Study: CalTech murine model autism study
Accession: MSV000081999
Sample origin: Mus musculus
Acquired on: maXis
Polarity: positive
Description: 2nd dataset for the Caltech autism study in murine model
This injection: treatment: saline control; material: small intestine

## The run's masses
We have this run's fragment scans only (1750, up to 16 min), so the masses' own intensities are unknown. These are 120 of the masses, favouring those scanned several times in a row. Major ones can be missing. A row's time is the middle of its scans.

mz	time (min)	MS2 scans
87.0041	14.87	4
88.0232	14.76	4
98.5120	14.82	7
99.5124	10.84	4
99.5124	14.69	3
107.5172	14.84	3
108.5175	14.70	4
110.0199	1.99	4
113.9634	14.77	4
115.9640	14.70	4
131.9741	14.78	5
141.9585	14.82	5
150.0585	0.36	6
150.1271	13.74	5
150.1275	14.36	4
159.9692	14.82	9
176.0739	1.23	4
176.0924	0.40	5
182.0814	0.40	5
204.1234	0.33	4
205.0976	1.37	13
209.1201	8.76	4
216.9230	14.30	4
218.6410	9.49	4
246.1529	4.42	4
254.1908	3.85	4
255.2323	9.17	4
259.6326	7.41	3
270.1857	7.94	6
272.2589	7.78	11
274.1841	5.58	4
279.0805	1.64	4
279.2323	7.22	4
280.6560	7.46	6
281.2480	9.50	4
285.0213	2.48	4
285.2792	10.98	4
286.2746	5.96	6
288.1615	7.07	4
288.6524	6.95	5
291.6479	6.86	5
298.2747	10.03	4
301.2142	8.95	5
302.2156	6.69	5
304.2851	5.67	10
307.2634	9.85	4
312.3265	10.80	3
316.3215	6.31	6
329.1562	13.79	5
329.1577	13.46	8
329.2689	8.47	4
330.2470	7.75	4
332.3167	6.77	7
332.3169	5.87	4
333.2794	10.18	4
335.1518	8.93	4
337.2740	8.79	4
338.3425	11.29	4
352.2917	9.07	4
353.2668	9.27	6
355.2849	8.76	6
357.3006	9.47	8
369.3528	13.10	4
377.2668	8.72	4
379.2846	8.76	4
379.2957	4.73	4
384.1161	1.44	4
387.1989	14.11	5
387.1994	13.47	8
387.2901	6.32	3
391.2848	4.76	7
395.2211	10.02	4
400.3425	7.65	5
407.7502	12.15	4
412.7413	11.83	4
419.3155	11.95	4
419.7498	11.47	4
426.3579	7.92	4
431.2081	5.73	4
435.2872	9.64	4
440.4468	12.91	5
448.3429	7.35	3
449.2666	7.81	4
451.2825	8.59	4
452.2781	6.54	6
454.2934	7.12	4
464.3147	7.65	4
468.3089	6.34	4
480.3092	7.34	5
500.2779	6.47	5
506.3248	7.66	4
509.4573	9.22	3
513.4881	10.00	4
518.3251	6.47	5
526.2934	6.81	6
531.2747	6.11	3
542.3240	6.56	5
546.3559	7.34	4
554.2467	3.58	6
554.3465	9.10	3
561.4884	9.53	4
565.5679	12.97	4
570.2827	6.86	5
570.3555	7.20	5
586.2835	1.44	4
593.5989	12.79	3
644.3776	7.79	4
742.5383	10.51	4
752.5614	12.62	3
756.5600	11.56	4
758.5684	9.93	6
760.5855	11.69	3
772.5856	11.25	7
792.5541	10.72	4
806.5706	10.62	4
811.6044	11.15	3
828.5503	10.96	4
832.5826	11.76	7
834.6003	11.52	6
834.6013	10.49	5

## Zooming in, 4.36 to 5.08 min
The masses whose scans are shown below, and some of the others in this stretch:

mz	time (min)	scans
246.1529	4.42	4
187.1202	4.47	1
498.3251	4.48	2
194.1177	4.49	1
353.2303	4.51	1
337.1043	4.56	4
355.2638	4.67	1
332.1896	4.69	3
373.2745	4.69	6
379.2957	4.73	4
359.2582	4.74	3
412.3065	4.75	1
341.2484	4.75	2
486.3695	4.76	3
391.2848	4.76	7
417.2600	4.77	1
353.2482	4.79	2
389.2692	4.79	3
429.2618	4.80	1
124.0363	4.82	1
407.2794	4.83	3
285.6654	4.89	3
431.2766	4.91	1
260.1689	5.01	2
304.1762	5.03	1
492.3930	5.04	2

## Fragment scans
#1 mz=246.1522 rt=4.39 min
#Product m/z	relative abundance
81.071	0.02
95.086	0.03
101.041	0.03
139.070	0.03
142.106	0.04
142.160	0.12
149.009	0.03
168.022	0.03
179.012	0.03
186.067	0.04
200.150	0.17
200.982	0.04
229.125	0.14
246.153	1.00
The ion is C12H24NO2S+. This scan alone may not settle the call.

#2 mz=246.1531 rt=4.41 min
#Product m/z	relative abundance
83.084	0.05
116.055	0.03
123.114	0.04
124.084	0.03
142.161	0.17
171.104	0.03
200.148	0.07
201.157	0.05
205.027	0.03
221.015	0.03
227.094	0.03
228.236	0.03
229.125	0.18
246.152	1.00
The ion is C12H24NO2S+. This scan alone may not settle the call.

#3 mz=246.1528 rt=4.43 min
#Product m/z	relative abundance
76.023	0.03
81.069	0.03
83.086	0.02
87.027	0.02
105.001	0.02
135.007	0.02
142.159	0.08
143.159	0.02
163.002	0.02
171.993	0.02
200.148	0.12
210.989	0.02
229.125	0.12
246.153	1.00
The ion is C12H24NO2S+.

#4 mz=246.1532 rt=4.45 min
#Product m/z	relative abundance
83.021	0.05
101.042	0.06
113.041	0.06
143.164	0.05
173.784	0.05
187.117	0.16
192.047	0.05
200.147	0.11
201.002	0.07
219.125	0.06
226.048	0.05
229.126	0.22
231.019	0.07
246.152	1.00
The ion is C12H24NO2S+. This scan alone may not settle the call.

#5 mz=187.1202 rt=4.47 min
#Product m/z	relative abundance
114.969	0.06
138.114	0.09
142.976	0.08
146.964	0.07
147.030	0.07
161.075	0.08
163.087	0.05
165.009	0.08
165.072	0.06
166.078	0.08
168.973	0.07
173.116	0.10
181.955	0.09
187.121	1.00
Ion formula probably C10H16N2Na+. Another ion of the same compound would help confirm this.

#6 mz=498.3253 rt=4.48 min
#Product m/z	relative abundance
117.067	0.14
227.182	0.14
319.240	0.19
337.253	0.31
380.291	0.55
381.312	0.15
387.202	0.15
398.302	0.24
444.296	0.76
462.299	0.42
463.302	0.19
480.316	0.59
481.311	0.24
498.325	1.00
Ion C27H48NO5S+, likely [M+H]+ of C27H47NO5S; structure open.

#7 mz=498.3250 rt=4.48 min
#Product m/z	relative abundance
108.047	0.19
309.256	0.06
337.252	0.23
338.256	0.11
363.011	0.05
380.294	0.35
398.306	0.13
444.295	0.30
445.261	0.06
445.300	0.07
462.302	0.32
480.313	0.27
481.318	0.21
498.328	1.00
Precursor loses H2O to 480.313, 2 H2O to 462.302. Ranked ion formulas (unconfirmed): C27H48NO5S+ 0.89. The first would be C27H47NO5S as [M+H]+. Assuming C27H48NO5S+: fragment formulas: 480.313 C27H46NO4S+, 462.302 C27H44NO3S+, 444.295 C27H42NO2S+, 398.306 C26H40NO2+, 380.294 C26H38NO+, 337.252 C24H33O+, 108.047 C3H10NOS+.

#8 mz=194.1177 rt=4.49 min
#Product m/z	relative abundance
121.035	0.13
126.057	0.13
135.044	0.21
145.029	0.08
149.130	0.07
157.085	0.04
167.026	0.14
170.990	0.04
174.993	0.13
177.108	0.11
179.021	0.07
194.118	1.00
Ion formula probably C11H16NO2+.

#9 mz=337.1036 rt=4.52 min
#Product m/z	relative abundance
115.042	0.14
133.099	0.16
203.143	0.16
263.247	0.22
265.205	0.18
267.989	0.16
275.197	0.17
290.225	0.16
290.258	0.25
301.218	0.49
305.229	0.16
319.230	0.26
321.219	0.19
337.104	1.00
No annotation.

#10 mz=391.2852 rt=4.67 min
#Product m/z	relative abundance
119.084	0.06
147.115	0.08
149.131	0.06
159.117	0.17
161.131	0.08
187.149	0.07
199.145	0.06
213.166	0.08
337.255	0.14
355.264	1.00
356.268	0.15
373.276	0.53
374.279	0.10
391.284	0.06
The ion is C24H39O4+. This scan alone may not settle the call. (p = 0.98).
Annotated peaks: 159.117 C12H15+; 187.149 C14H19+; 355.264 C24H35O2+; 391.284 C24H39O4+ (precursor)

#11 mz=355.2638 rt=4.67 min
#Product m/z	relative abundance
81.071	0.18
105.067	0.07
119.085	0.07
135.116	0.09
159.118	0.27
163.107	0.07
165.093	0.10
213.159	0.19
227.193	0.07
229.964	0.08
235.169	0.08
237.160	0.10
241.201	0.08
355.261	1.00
Ion formula probably C24H35O2+.

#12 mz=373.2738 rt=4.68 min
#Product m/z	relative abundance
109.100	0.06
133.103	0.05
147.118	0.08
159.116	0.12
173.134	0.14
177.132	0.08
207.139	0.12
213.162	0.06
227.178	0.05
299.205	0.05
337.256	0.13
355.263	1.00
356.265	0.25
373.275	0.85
Ion C24H37O3+, likely [M+H]+ of C24H36O3; structure open. (p = 0.76). Class: Steroids and steroid derivatives.
Annotated peaks: 109.100 C8H13+; 159.116 C12H15+; 355.263 C24H35O2+; 373.275 C24H37O3+ (precursor)

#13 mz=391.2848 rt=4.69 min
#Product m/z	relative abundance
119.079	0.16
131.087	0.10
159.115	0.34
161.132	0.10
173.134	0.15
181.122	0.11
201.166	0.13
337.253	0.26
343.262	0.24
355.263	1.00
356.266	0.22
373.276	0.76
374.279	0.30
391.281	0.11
The ion is C24H39O4+.

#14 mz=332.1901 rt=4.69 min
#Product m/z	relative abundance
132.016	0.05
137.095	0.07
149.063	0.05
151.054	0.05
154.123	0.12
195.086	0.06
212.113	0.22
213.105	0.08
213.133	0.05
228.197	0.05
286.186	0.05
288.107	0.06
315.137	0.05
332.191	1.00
Low-mass fragments fit 154.123 C9H16NO+.

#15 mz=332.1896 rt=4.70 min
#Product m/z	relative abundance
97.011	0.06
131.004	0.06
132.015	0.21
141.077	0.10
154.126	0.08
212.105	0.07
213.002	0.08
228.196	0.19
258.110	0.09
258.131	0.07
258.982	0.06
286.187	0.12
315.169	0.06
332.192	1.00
Not annotated.

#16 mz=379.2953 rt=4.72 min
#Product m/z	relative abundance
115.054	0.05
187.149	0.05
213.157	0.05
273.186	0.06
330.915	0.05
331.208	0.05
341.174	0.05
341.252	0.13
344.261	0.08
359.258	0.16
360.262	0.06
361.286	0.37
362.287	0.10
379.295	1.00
Ion formula probably C22H39N2O3+.

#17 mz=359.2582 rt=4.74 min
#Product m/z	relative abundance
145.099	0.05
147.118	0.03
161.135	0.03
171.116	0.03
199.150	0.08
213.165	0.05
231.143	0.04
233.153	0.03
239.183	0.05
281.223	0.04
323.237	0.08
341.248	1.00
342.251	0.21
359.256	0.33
Ion C23H35O3+, likely [M+H]+ of C23H34O3; structure open. (p = 0.81).
Annotated peaks: 323.237 C23H31O+; 341.248 C23H33O2+; 359.256 C23H35O3+ (precursor)

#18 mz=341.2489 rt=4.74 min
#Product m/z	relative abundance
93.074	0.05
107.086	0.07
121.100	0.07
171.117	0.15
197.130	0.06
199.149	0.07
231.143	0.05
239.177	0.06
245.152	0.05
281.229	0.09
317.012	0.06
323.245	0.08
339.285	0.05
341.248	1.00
The ion is C23H33O2+. This scan alone may not settle the call.

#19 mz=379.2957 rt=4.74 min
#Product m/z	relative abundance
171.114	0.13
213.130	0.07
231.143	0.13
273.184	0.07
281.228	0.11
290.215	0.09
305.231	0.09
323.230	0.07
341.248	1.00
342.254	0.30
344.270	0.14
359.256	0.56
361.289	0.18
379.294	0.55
Ion formula probably C22H39N2O3+. This scan alone may not settle the call. Much of the strong signal is not assigned to this ion.

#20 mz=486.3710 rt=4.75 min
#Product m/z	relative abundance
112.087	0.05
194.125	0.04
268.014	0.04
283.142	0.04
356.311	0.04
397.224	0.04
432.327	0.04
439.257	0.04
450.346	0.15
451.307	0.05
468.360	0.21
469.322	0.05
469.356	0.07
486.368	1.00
Precursor loses H2O to 468.360.

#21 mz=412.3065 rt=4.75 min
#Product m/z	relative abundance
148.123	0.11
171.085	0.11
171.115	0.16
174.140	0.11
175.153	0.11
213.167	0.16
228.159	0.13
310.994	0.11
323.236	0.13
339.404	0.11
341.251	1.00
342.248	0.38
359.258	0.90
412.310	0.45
The ion is C23H42NO5+. Much of the strong signal is not assigned to this ion.

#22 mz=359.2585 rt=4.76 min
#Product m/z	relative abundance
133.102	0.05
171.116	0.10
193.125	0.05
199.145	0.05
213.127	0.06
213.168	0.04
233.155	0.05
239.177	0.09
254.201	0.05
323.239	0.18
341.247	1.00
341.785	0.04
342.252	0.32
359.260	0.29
Ion C23H35O3+, likely [M+H]+ of C23H34O3; structure open. (p = 0.79).
Annotated peaks: 133.102 C10H13+; 171.116 C13H15+; 213.127 C15H17O+; 341.247 C23H33O2+; 359.260 C23H35O3+ (precursor)

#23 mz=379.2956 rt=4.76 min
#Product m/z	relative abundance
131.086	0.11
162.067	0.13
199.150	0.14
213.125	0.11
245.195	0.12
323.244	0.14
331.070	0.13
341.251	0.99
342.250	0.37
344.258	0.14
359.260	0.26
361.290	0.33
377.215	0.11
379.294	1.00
Ion formula probably C22H39N2O3+. This scan alone may not settle the call. Much of the strong signal is not assigned to this ion.

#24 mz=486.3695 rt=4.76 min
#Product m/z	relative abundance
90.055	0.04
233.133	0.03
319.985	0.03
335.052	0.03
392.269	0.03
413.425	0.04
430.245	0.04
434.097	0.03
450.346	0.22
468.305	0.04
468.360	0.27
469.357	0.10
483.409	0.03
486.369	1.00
Ion formula probably C29H48N3O3+. (p = 0.55).
Annotated peaks: 90.055 C3H8NO2+; 233.133 C18H17+; 392.269 C27H36O2+•; 450.346 C29H44N3O+; 468.360 C29H46N3O2+; 486.369 C29H48N3O3+ (precursor)

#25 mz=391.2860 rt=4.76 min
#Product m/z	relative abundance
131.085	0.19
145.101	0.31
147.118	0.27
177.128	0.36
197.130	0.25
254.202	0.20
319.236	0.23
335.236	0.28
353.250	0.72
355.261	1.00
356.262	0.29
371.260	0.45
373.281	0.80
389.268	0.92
The ion is C24H39O4+. This scan alone may not settle the call.

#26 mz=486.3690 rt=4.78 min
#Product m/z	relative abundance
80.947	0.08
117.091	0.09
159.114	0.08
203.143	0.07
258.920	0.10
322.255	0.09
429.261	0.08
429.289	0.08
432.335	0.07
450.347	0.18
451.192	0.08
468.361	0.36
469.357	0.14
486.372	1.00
Precursor loses 2 H2O to 450.347. Low-mass fragments fit 117.091 C6H13O2+.

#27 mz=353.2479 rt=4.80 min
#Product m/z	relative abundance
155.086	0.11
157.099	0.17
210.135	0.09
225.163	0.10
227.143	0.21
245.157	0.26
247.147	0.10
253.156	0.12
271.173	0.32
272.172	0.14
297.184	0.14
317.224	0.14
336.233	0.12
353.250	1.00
Precursor loses C4H8 to 297.184. Low-mass fragments fit 155.086 C12H11+.

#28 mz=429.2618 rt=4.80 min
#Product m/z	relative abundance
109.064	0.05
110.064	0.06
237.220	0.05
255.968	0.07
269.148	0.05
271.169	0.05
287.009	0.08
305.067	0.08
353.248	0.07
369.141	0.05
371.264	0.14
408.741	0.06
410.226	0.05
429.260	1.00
The ion is C24H38NaO5+. Another ion of the same compound would help confirm this.

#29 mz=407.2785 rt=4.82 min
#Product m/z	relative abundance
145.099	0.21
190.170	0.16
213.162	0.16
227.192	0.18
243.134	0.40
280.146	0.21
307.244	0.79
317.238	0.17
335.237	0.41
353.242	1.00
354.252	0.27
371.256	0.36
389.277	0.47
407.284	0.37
Ion formula probably C24H39O5+. Much of the strong signal is not assigned to this ion.

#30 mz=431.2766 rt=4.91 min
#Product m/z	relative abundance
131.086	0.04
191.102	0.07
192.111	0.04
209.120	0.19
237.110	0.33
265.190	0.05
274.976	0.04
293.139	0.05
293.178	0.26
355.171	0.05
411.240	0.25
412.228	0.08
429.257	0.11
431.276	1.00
Ion formula probably C24H40NaO5+.

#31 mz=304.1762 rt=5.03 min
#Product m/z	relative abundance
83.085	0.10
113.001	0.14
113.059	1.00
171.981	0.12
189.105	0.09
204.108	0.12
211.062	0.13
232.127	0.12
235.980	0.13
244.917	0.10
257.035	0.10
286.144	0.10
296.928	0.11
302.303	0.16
The ion is C14H26NO6+. This scan alone may not settle the call.

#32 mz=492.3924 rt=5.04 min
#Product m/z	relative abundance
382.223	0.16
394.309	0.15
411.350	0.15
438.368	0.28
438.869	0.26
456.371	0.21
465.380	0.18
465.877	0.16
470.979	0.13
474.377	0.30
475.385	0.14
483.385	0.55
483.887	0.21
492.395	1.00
Precursor loses HCN to 465.380, 2 H2O to 456.371.

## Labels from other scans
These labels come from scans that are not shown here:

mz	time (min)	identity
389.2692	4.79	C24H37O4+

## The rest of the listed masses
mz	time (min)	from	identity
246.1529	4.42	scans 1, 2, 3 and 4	probably C12H24NO2S+
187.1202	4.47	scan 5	tentatively C10H16N2Na+
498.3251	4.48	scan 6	probably C27H47NO5S [M+H]+
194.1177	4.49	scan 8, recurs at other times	tentatively C11H16NO2+ (perhaps background, or a peak's tail)
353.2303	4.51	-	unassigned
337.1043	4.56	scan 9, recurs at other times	unassigned (perhaps background, or a peak's tail)
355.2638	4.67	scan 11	tentatively C24H35O2+
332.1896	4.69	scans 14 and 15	unassigned
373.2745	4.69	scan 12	probably C24H36O3 [M+H]+
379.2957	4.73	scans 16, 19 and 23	tentatively C22H39N2O3+
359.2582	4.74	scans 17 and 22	probably C23H34O3 [M+H]+
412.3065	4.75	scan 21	probably C23H42NO5+ (the spectrum may be mixed)
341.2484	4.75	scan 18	probably C23H33O2+
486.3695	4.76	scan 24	tentatively C29H48N3O3+
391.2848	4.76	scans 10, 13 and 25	probably C24H39O4+
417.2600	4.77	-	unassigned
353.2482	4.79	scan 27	unassigned
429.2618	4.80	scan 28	probably C24H38NaO5+
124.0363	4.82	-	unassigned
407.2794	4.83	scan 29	tentatively C24H39O5+ (the spectrum may be mixed)
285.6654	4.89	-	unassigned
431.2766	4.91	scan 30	tentatively C24H40NaO5+
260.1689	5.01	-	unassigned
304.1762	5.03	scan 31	probably C14H26NO6+
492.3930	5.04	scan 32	unassigned